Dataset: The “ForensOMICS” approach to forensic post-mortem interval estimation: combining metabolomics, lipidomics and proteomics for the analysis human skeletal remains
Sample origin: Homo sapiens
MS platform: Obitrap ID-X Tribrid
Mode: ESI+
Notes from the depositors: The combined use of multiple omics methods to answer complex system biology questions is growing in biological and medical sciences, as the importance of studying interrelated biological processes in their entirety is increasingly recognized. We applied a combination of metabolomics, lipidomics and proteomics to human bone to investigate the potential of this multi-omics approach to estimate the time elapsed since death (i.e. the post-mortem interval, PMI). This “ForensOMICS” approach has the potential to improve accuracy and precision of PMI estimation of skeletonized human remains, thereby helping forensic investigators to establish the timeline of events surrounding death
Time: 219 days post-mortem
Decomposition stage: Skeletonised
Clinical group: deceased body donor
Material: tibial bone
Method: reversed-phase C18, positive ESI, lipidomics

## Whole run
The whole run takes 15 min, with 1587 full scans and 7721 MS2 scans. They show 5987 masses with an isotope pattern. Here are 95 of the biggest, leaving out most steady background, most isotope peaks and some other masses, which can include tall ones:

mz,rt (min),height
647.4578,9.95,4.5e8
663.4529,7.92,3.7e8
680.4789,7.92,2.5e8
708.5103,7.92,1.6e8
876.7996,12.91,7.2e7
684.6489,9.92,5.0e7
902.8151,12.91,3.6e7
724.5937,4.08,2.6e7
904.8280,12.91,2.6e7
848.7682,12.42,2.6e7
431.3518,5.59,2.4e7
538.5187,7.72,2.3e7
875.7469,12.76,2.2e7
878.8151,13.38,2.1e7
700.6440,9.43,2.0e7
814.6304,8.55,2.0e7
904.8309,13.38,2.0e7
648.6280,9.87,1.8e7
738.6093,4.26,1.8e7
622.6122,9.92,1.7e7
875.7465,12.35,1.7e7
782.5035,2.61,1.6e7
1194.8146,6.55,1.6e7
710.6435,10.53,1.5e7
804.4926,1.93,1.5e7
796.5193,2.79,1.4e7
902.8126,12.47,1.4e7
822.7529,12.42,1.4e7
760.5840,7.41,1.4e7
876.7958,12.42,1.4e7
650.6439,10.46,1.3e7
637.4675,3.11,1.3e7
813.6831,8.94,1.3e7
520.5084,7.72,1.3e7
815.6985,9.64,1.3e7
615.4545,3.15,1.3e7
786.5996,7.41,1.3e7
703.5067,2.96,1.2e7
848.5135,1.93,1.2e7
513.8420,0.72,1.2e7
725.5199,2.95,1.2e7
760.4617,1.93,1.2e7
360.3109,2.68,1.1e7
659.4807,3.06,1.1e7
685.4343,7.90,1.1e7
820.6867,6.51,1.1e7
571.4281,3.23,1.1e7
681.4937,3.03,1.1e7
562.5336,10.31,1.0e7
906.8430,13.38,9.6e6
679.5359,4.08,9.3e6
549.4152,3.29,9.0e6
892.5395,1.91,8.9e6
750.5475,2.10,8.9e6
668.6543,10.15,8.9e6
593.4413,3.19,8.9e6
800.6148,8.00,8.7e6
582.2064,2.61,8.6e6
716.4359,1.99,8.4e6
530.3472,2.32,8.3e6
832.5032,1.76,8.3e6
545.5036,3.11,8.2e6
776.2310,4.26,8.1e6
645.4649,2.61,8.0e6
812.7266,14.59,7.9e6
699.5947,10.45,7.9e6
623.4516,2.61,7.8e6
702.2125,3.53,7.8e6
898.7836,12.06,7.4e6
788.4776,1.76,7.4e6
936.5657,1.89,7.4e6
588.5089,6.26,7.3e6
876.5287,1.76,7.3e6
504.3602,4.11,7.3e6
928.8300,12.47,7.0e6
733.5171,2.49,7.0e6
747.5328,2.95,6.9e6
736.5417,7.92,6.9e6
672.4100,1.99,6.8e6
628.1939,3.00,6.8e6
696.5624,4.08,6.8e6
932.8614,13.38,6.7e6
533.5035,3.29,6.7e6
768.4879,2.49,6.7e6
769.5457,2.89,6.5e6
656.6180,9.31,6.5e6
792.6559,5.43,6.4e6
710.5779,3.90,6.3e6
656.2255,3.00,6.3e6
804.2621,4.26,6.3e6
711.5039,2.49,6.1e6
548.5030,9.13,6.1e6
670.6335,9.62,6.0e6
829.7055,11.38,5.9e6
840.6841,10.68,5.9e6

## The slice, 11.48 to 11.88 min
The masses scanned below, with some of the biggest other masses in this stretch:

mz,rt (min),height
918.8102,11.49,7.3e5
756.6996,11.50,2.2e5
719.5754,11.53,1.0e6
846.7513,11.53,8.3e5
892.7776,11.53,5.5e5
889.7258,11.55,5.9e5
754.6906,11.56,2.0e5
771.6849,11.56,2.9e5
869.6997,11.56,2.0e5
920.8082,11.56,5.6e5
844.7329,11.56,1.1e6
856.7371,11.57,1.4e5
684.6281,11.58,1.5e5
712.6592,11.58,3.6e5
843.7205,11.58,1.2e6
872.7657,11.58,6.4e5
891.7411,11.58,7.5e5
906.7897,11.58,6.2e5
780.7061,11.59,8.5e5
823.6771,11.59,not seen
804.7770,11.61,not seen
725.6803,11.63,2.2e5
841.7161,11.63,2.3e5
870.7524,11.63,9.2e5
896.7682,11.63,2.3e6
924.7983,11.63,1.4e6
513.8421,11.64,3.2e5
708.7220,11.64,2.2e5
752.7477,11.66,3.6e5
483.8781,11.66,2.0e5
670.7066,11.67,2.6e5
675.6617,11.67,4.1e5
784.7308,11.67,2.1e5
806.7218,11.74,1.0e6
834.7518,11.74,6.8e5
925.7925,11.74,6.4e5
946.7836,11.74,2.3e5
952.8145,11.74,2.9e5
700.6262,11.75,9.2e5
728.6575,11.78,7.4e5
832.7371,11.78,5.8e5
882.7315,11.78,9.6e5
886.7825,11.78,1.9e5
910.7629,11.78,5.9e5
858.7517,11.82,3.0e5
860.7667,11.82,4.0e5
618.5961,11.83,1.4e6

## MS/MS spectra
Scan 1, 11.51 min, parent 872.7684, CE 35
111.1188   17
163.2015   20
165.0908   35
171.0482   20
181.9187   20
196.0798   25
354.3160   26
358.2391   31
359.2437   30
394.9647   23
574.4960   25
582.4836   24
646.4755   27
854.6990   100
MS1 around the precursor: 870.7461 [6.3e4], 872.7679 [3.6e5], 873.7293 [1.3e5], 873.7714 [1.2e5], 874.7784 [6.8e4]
Tentative composition C55H102NO6+. This scan alone may not settle the call.

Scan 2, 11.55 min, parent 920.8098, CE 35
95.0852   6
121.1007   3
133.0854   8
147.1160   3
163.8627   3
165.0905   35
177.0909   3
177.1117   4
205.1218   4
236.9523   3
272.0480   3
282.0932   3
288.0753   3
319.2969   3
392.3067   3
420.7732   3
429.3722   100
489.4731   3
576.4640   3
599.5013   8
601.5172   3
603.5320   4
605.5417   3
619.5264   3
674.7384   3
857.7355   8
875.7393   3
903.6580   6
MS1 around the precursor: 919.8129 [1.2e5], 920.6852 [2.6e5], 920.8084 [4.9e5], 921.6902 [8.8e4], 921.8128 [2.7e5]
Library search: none. No formula scored well. Fragments with one fitting formula: 95.0852 C7H11+.

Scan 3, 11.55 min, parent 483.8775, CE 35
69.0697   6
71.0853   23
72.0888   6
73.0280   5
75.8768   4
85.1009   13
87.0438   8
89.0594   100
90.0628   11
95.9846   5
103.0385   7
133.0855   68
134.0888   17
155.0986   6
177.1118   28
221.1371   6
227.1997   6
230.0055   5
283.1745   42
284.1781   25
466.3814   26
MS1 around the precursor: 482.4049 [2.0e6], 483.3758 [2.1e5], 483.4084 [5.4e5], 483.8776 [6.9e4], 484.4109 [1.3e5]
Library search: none. No formula scored well. Fragments with one fitting formula: 103.0385 C4H7O3+, 89.0594 C4H9O2+, 87.0438 C4H7O2+, 85.1009 C6H13+, 73.0280 C3H5O2+, 71.0853 C5H11+, 69.0697 C5H9+. Possible markers: 89.0594 (polyethylene glycol unit). The spectrum may be mixed.

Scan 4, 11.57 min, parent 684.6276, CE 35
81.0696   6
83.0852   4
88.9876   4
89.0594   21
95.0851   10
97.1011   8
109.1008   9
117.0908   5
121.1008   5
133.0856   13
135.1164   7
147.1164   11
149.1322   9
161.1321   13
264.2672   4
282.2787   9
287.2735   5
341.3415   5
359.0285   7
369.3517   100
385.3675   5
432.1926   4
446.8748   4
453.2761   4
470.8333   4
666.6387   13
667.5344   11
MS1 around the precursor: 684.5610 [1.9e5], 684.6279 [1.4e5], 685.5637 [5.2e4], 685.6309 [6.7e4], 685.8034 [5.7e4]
Likely the lipid CE 18:1;O (C45H78O3, [M+NH4]+). The spectrum may be mixed.
Fragment ions:
  81.0696 C6H9+
  83.0852 C6H11+
  95.0851 C7H11+
  97.1011 C7H13+
  109.1008 C8H13+
  117.0908 C6H13O2+
  121.1008 C9H13+
  135.1164 C10H15+
  147.1164 C11H15+
  149.1322 C11H17+
  161.1321 C12H17+
  264.2672 C18H34N+
  282.2787 C18H36NO+
  287.2735 C21H35+
  341.3415 C22H45O2+
  369.3517 C27H45+
  385.3675 C24H49O3+

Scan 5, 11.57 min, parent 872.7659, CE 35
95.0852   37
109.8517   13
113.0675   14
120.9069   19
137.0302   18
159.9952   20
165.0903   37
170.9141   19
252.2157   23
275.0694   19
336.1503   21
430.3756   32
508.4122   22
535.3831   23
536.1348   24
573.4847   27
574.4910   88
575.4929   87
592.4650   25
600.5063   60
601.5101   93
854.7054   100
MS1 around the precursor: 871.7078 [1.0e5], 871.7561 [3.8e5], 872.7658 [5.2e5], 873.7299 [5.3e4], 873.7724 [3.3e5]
Composition C55H102NO6+; not identified further.

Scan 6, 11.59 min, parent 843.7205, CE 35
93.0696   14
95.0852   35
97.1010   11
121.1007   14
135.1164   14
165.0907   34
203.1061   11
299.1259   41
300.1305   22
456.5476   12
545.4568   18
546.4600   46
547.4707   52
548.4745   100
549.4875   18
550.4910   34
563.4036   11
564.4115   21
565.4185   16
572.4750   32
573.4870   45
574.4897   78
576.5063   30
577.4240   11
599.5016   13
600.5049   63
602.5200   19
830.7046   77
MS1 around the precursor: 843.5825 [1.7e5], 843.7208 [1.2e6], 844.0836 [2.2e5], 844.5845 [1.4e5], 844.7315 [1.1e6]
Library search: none. No formula scored well. Fragments with one fitting formula: 165.0907 C10H13O2+, 135.1164 C10H15+, 121.1007 C9H13+, 97.1010 C7H13+, 95.0852 C7H11+, 93.0696 C7H9+.

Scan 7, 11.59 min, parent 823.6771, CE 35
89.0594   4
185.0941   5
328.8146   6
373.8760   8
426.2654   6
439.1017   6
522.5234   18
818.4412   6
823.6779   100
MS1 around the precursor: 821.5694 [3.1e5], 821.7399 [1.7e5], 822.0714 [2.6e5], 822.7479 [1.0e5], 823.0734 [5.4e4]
Tentative composition C51H92NaO6+. This scan alone may not settle the call.

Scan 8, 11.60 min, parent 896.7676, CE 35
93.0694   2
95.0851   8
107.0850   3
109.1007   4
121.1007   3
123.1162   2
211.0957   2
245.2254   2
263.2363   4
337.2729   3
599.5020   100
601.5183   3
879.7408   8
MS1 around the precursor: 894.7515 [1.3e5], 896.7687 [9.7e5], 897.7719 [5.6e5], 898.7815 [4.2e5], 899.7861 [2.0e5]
Lipid: TG 54:6 (C57H98O6, [M+NH4]+). Only the total of carbons and double bonds is known.
Fragment ions:
  95.0851 C7H11+
  599.5020 C39H67O4+
  879.7408 C57H99O6+

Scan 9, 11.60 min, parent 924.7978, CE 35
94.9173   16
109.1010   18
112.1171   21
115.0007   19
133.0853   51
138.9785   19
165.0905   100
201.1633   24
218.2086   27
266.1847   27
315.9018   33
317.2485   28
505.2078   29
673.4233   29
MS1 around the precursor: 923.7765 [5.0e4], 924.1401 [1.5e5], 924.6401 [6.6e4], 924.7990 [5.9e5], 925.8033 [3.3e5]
Tentative composition C59H106NO6+. This scan alone may not settle the call.

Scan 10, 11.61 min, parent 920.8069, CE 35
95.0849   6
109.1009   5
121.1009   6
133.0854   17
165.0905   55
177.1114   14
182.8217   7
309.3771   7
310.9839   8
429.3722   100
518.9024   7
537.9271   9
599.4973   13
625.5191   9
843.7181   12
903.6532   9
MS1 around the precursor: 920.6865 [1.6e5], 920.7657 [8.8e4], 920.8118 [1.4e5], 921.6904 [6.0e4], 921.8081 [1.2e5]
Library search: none. No formula scored well. Fragments with one fitting formula: 121.1009 C9H13+, 95.0849 C7H11+. The spectrum may be mixed.

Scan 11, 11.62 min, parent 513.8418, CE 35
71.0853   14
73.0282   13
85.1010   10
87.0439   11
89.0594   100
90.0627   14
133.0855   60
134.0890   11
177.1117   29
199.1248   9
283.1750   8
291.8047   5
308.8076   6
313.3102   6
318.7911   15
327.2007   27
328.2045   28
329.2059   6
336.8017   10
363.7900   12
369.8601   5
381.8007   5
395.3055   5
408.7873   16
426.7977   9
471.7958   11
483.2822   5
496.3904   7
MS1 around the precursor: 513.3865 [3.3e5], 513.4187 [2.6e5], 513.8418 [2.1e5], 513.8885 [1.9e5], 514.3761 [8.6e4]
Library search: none. No formula scored well. Fragments with one fitting formula: 89.0594 C4H9O2+, 87.0439 C4H7O2+, 85.1010 C6H13+, 73.0282 C3H5O2+, 71.0853 C5H11+. Possible markers: 89.0594 (polyethylene glycol unit). The spectrum may be mixed.

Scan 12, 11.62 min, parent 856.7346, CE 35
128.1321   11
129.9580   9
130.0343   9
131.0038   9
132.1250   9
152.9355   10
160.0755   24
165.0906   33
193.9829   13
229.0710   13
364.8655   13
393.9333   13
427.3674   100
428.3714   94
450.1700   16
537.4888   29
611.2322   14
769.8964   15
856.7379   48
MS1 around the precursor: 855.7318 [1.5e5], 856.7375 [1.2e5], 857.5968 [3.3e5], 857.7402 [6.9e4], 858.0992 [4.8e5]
Tentative composition C52H99NNaO6+. Another ion of the same compound would help confirm this.

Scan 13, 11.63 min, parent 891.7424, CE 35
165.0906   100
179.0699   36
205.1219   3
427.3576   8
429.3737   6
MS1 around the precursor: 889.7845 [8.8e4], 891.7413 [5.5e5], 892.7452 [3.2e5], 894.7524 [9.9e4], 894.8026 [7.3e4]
Tentative composition C56H100NaO6+. Another ion of the same compound would help confirm this.
Fragment ions:
  165.0906 C10H13O2+
  179.0699 C10H11O3+

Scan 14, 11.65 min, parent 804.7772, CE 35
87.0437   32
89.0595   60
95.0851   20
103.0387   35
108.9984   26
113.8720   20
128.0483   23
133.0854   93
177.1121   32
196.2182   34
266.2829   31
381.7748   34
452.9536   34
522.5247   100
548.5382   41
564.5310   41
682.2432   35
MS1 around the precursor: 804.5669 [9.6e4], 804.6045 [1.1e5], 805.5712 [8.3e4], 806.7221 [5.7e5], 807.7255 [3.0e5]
Tentative composition C52H102NO4+. This scan alone may not settle the call.
Fragment ions:
  87.0437 C4H7O2+
  95.0851 C7H11+
  103.0387 C4H7O3+
  128.0483 C9H6N+
  266.2829 C18H36N+
  522.5247 C34H68NO2+
  548.5382 C36H70NO2+

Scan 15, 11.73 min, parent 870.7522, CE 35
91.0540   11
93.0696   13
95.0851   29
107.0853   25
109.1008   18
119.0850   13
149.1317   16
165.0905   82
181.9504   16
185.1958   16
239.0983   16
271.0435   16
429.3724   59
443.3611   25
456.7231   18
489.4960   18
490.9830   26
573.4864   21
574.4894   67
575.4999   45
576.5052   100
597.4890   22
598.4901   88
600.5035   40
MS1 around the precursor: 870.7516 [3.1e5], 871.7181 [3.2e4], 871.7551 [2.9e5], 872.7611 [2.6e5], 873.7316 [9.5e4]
triacylglycerol; TG 52:5; C55H96O6; [M+NH4]+.
Fragment ions:
  91.0540 C7H7+
  93.0696 C7H9+
  95.0851 C7H11+
  107.0853 C8H11+
  109.1008 C8H13+
  119.0850 C9H11+
  149.1317 C11H17+
  165.0905 C10H13O2+
  429.3724 C29H49O2+
  573.4864 C37H65O4+
  575.4999 C37H67O4+

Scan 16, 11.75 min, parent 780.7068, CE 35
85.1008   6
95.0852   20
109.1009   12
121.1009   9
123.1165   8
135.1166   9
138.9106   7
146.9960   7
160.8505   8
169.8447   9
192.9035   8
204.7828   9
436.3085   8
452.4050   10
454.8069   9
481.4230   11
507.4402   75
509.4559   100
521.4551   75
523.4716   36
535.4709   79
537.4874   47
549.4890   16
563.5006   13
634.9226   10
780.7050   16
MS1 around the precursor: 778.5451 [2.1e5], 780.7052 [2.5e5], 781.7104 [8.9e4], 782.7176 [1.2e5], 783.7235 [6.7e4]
triacylglycerol; TG 45:1; C48H90O6; [M+NH4]+.
Fragment ions:
  85.1008 C6H13+
  95.0852 C7H11+
  109.1009 C8H13+
  121.1009 C9H13+
  123.1165 C9H15+
  135.1166 C10H15+
  481.4230 C30H57O4+
  507.4402 C32H59O4+
  509.4559 C32H61O4+
  521.4551 C33H61O4+
  523.4716 C33H63O4+
  535.4709 C34H63O4+
  537.4874 C34H65O4+
  563.5006 C36H67O4+
  780.7050 precursor

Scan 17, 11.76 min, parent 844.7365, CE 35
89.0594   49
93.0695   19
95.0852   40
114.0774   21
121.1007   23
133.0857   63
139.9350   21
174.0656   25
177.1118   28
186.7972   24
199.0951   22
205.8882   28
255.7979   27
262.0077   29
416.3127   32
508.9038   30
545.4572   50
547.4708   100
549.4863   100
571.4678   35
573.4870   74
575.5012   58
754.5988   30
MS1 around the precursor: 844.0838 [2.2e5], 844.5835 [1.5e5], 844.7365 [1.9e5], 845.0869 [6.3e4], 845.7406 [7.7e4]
C53H98NO6+; most likely C53H94O6 as [M+NH4]+. No structure assigned. Likely class: Glycerolipids.
Fragment ions:
  93.0695 C7H9+
  95.0852 C7H11+
  121.1007 C9H13+
  199.0951 C10H15O4+
  547.4708 C35H63O4+
  549.4863 C35H65O4+
  573.4870 C37H65O4+
  575.5012 C37H67O4+

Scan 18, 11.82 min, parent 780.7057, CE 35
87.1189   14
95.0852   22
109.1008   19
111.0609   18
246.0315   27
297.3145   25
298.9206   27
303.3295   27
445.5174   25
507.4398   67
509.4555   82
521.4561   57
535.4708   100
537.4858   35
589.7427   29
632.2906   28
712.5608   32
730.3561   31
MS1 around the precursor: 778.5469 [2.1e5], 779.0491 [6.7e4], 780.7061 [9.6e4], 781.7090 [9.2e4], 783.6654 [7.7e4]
triacylglycerol; TG 45:1; C48H90O6; [M+NH4]+.
Fragment ions:
  95.0852 C7H11+
  109.1008 C8H13+
  297.3145 C20H41O+
  507.4398 C32H59O4+
  509.4555 C32H61O4+
  521.4561 C33H61O4+
  535.4708 C34H63O4+
  537.4858 C34H65O4+

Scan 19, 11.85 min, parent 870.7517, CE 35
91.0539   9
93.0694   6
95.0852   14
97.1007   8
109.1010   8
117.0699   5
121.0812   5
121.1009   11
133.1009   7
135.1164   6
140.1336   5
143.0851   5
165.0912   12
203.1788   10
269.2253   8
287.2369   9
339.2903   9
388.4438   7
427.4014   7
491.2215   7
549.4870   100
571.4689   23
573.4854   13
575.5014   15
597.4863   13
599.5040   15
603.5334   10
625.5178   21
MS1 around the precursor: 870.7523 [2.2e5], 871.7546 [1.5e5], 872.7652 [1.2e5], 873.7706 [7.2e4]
C55H100NO6+; most likely C55H96O6 as [M+NH4]+. No structure assigned. Likely class: Glycerolipids.
Fragment ions:
  91.0539 C7H7+
  93.0694 C7H9+
  95.0852 C7H11+
  97.1007 C7H13+
  109.1010 C8H13+
  117.0699 C9H9+
  121.1009 C9H13+
  135.1164 C10H15+
  143.0851 C11H11+
  165.0912 C10H13O2+
  203.1788 C15H23+
  269.2253 C20H29+
  287.2369 C20H31O+
  549.4870 C35H65O4+
  571.4689 C37H63O4+
  573.4854 C37H65O4+
  575.5014 C37H67O4+
  597.4863 C39H65O4+
  599.5040 C39H67O4+
  603.5334 C39H71O4+
  625.5178 C41H69O4+

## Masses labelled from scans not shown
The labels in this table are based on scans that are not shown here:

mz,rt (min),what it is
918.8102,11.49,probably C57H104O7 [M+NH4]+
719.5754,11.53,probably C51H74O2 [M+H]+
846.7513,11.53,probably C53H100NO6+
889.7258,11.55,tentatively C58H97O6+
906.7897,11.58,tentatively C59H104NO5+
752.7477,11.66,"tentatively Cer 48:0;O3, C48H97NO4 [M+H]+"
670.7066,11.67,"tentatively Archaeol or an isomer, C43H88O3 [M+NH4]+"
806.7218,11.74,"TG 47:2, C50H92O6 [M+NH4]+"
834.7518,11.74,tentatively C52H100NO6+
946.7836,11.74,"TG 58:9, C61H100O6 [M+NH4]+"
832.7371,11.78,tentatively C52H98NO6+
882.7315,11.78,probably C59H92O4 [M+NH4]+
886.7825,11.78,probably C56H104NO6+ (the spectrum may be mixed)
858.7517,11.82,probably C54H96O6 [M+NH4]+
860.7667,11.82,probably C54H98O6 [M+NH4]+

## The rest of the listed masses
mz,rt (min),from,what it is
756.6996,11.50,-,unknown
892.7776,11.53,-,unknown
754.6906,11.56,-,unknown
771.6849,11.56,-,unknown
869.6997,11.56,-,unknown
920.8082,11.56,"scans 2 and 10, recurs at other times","unknown (perhaps background, or a peak's tail)"
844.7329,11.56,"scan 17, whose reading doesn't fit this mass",unknown
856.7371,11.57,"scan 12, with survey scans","probably an isotope peak of 855.7325, and not the ion that its scan alone suggests"
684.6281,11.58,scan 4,"likely CE 18:1;O, C45H78O3 [M+NH4]+ (the spectrum may be mixed)"
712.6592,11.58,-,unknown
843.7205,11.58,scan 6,unknown
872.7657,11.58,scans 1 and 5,tentatively C55H102NO6+
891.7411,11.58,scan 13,tentatively C56H100NaO6+
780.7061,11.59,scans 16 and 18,"TG 45:1, C48H90O6 [M+NH4]+"
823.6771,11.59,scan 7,"tentatively C51H92NaO6+ (not in the survey scan, so doubtful)"
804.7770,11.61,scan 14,"tentatively C52H102NO4+ (not in the survey scan, so doubtful)"
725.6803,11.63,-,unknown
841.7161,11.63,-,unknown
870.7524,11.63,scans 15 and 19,"TG 52:5, C55H96O6 [M+NH4]+"
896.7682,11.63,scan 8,"TG 54:6, C57H98O6 [M+NH4]+"
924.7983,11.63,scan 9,tentatively C59H106NO6+
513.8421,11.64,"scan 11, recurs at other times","unknown (perhaps background, or a peak's tail)"
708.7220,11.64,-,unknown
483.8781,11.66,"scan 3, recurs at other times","unknown (perhaps background, or a peak's tail)"
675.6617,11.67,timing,probably [M+Na]+ of the molecule that gives 670.7066 (tentatively Archaeol or an isomer)
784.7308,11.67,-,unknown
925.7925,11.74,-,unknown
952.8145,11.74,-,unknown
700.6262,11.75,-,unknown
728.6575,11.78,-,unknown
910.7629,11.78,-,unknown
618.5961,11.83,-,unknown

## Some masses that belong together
- At 11.67 min, 2 masses probably come from one molecule, tentatively Archaeol or an isomer (C43H88O3): 670.7066 [M+NH4]+ and 675.6617 [M+Na]+.